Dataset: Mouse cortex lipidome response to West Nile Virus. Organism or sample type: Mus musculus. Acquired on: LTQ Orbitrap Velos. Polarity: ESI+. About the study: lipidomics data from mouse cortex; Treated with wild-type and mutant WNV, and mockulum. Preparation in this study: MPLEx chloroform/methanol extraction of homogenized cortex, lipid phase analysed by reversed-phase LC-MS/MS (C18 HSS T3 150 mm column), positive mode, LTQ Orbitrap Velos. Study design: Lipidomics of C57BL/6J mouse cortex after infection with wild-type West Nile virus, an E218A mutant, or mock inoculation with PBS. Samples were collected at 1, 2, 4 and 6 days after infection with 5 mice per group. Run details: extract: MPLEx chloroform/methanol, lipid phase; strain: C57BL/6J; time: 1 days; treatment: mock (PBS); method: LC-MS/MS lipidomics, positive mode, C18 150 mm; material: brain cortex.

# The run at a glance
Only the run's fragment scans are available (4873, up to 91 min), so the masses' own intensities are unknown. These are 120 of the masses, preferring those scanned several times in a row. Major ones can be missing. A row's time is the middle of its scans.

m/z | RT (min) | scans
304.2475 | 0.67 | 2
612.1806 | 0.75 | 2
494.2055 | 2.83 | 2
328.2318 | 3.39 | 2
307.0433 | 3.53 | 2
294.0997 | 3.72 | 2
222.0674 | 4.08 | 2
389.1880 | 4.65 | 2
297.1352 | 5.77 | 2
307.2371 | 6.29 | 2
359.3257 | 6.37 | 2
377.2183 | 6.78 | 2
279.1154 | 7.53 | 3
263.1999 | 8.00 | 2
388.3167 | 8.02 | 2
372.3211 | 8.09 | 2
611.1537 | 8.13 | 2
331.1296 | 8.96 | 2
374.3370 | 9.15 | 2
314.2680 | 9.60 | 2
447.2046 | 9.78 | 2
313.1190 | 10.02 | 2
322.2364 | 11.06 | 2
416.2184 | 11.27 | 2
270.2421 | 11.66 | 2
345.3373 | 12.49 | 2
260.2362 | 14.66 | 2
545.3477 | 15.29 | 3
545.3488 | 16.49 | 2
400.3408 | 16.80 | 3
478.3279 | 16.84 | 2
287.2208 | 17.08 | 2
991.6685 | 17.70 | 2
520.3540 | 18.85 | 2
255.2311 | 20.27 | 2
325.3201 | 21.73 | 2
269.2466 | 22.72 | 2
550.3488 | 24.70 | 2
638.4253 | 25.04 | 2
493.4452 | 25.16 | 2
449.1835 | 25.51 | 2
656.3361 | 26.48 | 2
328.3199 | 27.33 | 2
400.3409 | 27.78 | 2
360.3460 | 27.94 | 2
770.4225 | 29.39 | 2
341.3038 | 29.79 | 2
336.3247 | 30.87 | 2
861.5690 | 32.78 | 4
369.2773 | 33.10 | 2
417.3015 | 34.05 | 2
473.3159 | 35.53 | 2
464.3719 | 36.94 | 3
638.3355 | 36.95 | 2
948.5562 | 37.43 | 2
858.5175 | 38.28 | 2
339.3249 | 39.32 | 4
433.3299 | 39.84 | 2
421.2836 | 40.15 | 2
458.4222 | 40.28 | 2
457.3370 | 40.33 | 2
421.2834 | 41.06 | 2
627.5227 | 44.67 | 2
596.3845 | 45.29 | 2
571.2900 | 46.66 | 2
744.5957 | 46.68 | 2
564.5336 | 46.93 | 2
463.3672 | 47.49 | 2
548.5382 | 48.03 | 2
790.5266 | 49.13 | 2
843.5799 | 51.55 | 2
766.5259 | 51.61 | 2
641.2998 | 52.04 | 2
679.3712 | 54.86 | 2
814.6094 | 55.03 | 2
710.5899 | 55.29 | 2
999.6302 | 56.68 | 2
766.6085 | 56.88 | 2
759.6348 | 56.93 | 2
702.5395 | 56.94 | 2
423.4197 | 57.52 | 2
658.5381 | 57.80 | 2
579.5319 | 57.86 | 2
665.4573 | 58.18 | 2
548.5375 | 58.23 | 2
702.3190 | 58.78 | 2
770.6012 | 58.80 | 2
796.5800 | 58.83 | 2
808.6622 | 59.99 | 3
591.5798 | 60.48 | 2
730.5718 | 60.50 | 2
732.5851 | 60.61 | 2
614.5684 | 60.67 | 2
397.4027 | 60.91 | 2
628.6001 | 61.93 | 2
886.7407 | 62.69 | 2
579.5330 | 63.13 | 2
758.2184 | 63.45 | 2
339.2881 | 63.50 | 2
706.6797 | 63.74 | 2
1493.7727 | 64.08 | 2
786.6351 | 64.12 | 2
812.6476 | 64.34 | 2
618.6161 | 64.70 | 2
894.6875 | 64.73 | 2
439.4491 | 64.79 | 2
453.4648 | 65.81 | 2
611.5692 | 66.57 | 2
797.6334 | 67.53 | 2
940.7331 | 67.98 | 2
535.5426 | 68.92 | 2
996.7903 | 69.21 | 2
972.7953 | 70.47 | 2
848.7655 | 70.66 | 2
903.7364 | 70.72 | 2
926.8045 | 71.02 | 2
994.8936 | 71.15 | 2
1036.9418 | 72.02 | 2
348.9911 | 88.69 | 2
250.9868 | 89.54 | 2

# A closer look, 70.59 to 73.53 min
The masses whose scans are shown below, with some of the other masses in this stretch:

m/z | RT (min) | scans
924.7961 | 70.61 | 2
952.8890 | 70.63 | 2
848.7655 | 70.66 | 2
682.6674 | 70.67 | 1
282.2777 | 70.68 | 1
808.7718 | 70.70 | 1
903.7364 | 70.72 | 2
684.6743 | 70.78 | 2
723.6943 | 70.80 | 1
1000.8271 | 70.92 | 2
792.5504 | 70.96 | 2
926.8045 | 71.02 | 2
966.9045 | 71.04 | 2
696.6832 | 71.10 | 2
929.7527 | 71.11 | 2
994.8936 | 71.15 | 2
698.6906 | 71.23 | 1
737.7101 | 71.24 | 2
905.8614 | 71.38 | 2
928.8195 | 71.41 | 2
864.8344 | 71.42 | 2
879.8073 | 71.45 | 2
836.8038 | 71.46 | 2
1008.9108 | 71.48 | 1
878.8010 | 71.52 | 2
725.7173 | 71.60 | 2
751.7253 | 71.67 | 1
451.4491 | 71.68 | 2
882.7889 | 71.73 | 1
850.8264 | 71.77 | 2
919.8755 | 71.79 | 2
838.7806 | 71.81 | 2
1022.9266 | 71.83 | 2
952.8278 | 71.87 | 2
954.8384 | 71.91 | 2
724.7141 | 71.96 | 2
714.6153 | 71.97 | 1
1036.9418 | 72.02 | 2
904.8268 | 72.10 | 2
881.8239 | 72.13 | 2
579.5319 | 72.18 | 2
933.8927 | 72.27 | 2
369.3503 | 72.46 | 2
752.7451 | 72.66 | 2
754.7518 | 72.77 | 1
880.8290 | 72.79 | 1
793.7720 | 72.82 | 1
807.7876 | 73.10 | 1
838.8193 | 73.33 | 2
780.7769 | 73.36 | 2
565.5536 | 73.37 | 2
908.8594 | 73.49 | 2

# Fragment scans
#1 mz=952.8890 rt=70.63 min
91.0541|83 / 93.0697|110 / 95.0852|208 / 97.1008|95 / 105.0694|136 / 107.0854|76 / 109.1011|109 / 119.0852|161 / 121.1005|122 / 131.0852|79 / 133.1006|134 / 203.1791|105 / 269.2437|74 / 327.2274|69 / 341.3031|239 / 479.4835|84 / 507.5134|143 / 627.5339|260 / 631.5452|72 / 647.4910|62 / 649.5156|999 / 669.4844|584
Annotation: By mass alone: 133.1006 C10H13+, 131.0852 C10H11+, 121.1005 C9H13+, 119.0852 C9H11+, 109.1011 C8H13+, 107.0854 C8H11+, 105.0694 C8H9+, 97.1008 C7H13+, 95.0852 C7H11+, 93.0697 C7H9+, 91.0541 C7H7+.

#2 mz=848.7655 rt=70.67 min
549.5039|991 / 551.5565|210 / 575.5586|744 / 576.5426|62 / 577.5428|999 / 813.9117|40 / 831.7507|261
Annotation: Ion formula C53H102NO6+; adduct and structure open. A better scan would help confirm this.

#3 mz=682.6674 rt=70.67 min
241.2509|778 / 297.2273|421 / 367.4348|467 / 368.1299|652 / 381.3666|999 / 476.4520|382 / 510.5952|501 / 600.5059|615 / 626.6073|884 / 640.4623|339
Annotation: Best ion formula, uncertain: C43H88NO4+. A better scan would help confirm this.

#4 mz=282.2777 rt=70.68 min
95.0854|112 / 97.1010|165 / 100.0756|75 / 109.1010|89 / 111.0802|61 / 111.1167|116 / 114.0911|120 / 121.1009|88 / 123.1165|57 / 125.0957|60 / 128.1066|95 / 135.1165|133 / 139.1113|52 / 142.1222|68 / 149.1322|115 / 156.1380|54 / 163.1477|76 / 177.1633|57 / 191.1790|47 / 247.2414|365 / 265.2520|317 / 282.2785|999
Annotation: Tentatively the lipid FA 18:1 amide (C18H35NO, [M+H]+).
Peaks:
- m/z 95.0854 C7H11+
- m/z 97.1010 C7H13+
- m/z 100.0756 C5H10NO+
- m/z 109.1010 C8H13+
- m/z 111.0802 C7H11O+
- m/z 111.1167 C8H15+
- m/z 114.0911 C6H12NO+
- m/z 121.1009 C9H13+
- m/z 123.1165 C9H15+
- m/z 125.0957 C8H13O+
- m/z 128.1066 C7H14NO+
- m/z 135.1165 C10H15+
- m/z 139.1113 C9H15O+
- m/z 142.1222 C8H16NO+
- m/z 149.1322 C11H17+
- m/z 156.1380 C9H18NO+
- m/z 247.2414 C18H31+ loss of H2O + NH3
- m/z 265.2520 C18H33O+ loss of NH3
- m/z 282.2785 precursor

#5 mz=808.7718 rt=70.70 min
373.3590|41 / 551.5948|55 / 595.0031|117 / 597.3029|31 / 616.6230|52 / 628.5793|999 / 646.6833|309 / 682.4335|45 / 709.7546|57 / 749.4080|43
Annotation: Best ion formula, uncertain: C51H102NO5+.

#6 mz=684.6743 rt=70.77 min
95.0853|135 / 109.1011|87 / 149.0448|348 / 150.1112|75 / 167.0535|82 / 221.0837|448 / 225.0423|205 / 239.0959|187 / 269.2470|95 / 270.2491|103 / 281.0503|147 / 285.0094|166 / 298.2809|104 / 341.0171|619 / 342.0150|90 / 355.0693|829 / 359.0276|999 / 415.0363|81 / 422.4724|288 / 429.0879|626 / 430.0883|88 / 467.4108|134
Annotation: By mass alone: 109.1011 C8H13+, 95.0853 C7H11+.

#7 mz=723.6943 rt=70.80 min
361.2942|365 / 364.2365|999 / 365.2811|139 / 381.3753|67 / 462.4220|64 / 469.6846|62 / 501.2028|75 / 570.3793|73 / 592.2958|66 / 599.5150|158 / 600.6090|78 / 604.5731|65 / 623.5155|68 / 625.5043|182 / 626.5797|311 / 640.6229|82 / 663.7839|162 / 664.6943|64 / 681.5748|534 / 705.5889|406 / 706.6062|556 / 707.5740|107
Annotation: Best ion formula, uncertain: C45H91N2O4+. Another ion of the same compound would help confirm this.

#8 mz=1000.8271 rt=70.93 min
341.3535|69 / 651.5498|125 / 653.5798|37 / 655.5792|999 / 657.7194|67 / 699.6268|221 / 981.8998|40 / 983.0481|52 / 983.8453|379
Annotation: Best ion formula, uncertain: C65H110NO6+.
Peaks:
- m/z 651.5498 C47H71O+
- m/z 655.5792 C47H75O+
- m/z 699.6268 C46H83O4+

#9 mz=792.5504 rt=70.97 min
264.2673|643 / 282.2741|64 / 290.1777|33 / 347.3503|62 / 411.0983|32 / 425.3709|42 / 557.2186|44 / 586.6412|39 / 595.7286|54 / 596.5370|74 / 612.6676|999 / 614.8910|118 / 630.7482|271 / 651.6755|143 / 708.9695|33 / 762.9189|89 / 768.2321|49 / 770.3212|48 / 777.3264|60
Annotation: Best ion formula, uncertain: C45H79NO8P+.

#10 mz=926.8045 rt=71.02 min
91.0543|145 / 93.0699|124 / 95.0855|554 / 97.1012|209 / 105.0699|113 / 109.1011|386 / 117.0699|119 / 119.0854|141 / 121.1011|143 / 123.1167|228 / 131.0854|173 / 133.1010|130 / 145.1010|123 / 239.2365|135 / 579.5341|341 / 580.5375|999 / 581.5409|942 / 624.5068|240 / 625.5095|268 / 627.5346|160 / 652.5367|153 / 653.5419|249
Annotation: Best ion formula, uncertain: C59H106NO6+. What was isolated is the M+2 isotope of that ion.

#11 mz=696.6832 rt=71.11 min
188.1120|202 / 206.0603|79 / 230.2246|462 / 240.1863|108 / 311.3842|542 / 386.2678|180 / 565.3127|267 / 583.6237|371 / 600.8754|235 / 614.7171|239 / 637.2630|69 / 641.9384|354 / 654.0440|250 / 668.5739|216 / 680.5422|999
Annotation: Ion formula C44H90NO4+; adduct and structure open. A better scan would help confirm this.

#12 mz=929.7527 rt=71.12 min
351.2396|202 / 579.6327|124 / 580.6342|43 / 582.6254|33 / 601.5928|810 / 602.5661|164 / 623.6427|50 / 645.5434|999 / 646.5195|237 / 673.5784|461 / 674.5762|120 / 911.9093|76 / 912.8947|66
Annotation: Best ion formula, uncertain: C59H102NaO6+.
Peaks:
- m/z 601.5928 C41H77O2+
- m/z 673.5784 C43H77O5+

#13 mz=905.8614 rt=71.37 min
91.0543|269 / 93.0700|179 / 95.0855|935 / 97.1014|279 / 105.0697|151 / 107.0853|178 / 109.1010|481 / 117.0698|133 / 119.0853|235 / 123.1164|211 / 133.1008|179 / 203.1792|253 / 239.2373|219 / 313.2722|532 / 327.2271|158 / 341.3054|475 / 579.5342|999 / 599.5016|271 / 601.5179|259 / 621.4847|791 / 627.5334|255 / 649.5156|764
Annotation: Best ion formula, uncertain: C57H113N2O5+. Another ion of the same compound would help confirm this.
Peaks:
- m/z 91.0543 C7H7+
- m/z 93.0700 C7H9+
- m/z 95.0855 C7H11+
- m/z 97.1014 C7H13+
- m/z 105.0697 C8H9+
- m/z 107.0853 C8H11+
- m/z 109.1010 C8H13+
- m/z 117.0698 C9H9+
- m/z 119.0853 C9H11+
- m/z 123.1164 C9H15+
- m/z 133.1008 C10H13+
- m/z 203.1792 C15H23+
- m/z 239.2373 C16H31O+
- m/z 313.2722 C19H37O3+
- m/z 327.2271 C17H31N2O4+
- m/z 341.3054 C21H41O3+
- m/z 579.5342 C37H71O4+

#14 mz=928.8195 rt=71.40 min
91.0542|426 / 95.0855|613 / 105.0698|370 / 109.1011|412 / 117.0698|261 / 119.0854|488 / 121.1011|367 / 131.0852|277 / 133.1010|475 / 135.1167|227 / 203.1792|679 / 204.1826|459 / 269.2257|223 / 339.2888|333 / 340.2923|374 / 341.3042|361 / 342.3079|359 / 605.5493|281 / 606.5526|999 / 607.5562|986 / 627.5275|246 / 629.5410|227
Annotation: Best ion formula, uncertain: C59H108NO6+. What was isolated is the M+2 isotope of that ion.

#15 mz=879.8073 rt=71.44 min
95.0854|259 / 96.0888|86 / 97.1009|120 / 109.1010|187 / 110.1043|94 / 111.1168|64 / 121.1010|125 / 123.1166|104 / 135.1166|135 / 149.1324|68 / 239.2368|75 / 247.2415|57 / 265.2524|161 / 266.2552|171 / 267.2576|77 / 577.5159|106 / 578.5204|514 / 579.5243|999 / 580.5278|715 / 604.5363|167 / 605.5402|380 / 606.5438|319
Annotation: Best ion formula, uncertain: C54H107N2O6+. A better scan would help confirm this.
Peaks:
- m/z 95.0854 C7H11+
- m/z 97.1009 C7H13+
- m/z 109.1010 C8H13+
- m/z 111.1168 C8H15+
- m/z 121.1010 C9H13+
- m/z 123.1166 C9H15+
- m/z 135.1166 C10H15+
- m/z 149.1324 C11H17+
- m/z 239.2368 C16H31O+
- m/z 247.2415 C18H31+
- m/z 265.2524 C18H33O+
- m/z 580.5278 C36H70NO4+
- m/z 606.5438 C38H72NO4+

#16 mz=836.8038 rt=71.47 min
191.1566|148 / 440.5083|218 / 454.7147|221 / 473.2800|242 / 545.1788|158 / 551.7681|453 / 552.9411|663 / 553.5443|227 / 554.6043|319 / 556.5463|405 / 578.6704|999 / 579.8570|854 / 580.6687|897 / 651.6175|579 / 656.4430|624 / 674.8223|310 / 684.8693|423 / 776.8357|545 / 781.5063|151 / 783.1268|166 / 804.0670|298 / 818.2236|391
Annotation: Best ion formula, uncertain: C53H106NO5+.

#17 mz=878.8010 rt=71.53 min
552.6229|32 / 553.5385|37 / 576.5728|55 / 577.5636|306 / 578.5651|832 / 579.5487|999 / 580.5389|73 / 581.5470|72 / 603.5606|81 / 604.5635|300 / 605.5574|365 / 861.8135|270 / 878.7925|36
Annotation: Best ion formula, uncertain: C55H106NO6+. What was isolated is the M+2 isotope of that ion.

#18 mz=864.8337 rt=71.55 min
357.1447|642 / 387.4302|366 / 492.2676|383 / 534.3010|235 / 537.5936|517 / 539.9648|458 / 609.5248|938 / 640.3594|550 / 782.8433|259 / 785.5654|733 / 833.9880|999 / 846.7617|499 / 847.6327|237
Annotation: Best ion formula, uncertain: C55H110NO5+. A better scan would help confirm this.

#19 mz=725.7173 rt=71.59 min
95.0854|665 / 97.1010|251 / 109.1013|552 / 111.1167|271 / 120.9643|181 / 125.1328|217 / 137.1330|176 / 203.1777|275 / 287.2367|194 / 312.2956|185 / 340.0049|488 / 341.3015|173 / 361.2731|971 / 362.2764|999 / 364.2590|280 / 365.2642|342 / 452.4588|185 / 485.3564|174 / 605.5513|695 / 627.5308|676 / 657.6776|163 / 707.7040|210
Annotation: By mass alone: 137.1330 C10H17+, 125.1328 C9H17+, 111.1167 C8H15+, 109.1013 C8H13+, 97.1010 C7H13+, 95.0854 C7H11+.

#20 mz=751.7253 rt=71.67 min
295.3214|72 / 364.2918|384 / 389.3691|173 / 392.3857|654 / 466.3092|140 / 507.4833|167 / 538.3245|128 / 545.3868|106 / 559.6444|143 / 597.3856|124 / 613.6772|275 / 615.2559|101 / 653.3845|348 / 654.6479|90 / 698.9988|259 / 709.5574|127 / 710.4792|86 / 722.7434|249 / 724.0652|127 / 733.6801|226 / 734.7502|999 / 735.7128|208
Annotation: Best ion formula, uncertain: C47H95N2O4+. Another ion of the same compound would help confirm this.

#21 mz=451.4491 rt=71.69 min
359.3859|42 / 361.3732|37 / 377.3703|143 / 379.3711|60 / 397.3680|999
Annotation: Best ion formula, uncertain: C30H59O2+. A better scan would help confirm this. Some main peaks are unassigned, so the spectrum may be mixed.

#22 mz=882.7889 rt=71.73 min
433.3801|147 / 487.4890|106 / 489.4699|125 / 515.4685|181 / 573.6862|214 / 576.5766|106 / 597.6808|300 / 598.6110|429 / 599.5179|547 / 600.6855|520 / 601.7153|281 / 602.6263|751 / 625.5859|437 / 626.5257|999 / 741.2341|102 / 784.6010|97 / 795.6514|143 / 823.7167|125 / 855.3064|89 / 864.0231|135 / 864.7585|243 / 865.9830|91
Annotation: Best ion formula, uncertain: C57H104NO5+.

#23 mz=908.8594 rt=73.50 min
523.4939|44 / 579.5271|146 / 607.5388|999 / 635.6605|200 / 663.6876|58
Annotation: Ion formula C57H114NO6+; adduct and structure open. Some main peaks are unassigned, so the spectrum may be mixed.

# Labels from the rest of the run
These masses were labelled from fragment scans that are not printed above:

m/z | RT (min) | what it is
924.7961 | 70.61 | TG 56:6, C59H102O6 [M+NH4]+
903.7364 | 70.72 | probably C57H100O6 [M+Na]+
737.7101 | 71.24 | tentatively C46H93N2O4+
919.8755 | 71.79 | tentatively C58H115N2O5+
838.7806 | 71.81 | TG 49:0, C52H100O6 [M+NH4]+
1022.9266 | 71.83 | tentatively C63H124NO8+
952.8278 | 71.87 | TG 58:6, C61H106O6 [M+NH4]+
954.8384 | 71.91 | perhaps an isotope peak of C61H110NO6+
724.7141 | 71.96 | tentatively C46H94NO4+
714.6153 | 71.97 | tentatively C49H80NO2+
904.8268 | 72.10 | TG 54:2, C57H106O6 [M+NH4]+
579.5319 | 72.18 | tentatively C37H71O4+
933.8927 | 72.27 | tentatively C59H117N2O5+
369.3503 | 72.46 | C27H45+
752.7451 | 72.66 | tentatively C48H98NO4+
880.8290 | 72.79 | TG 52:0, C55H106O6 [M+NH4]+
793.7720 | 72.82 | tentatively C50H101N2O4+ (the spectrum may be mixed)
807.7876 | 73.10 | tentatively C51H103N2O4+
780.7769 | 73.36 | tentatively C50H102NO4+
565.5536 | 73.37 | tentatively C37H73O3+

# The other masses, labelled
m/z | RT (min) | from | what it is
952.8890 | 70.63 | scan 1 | unassigned
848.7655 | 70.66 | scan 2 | probably C53H102NO6+
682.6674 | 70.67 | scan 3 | tentatively C43H88NO4+
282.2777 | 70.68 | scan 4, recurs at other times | tentatively FA 18:1 amide, C18H35NO [M+H]+, usually a lab contaminant (perhaps background, or a peak's tail)
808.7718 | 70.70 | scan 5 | tentatively C51H102NO5+
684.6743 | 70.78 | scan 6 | unassigned
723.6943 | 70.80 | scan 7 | tentatively C45H91N2O4+
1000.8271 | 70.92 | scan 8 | tentatively C65H110NO6+
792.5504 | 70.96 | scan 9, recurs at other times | tentatively C45H79NO8P+ (perhaps background, or a peak's tail)
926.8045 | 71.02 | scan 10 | perhaps an isotope peak of C59H106NO6+
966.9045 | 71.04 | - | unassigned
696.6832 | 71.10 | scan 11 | probably C44H90NO4+
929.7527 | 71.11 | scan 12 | tentatively C59H102NaO6+
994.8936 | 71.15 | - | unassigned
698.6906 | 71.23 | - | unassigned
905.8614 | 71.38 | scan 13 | tentatively C57H113N2O5+
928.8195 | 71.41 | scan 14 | perhaps an isotope peak of C59H108NO6+
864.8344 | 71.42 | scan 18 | tentatively C55H110NO5+
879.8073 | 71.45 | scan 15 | tentatively C54H107N2O6+
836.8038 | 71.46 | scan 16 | tentatively C53H106NO5+
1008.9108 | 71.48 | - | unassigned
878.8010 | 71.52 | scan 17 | perhaps an isotope peak of C55H106NO6+
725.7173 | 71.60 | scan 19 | unassigned
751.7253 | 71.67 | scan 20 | tentatively C47H95N2O4+
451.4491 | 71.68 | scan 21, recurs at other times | tentatively C30H59O2+ (the spectrum may be mixed) (perhaps background, or a peak's tail)
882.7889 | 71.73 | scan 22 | tentatively C57H104NO5+
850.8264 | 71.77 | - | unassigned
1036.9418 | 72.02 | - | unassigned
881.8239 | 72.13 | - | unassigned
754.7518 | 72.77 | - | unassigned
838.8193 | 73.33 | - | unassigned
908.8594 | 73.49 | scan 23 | probably C57H114NO6+ (the spectrum may be mixed)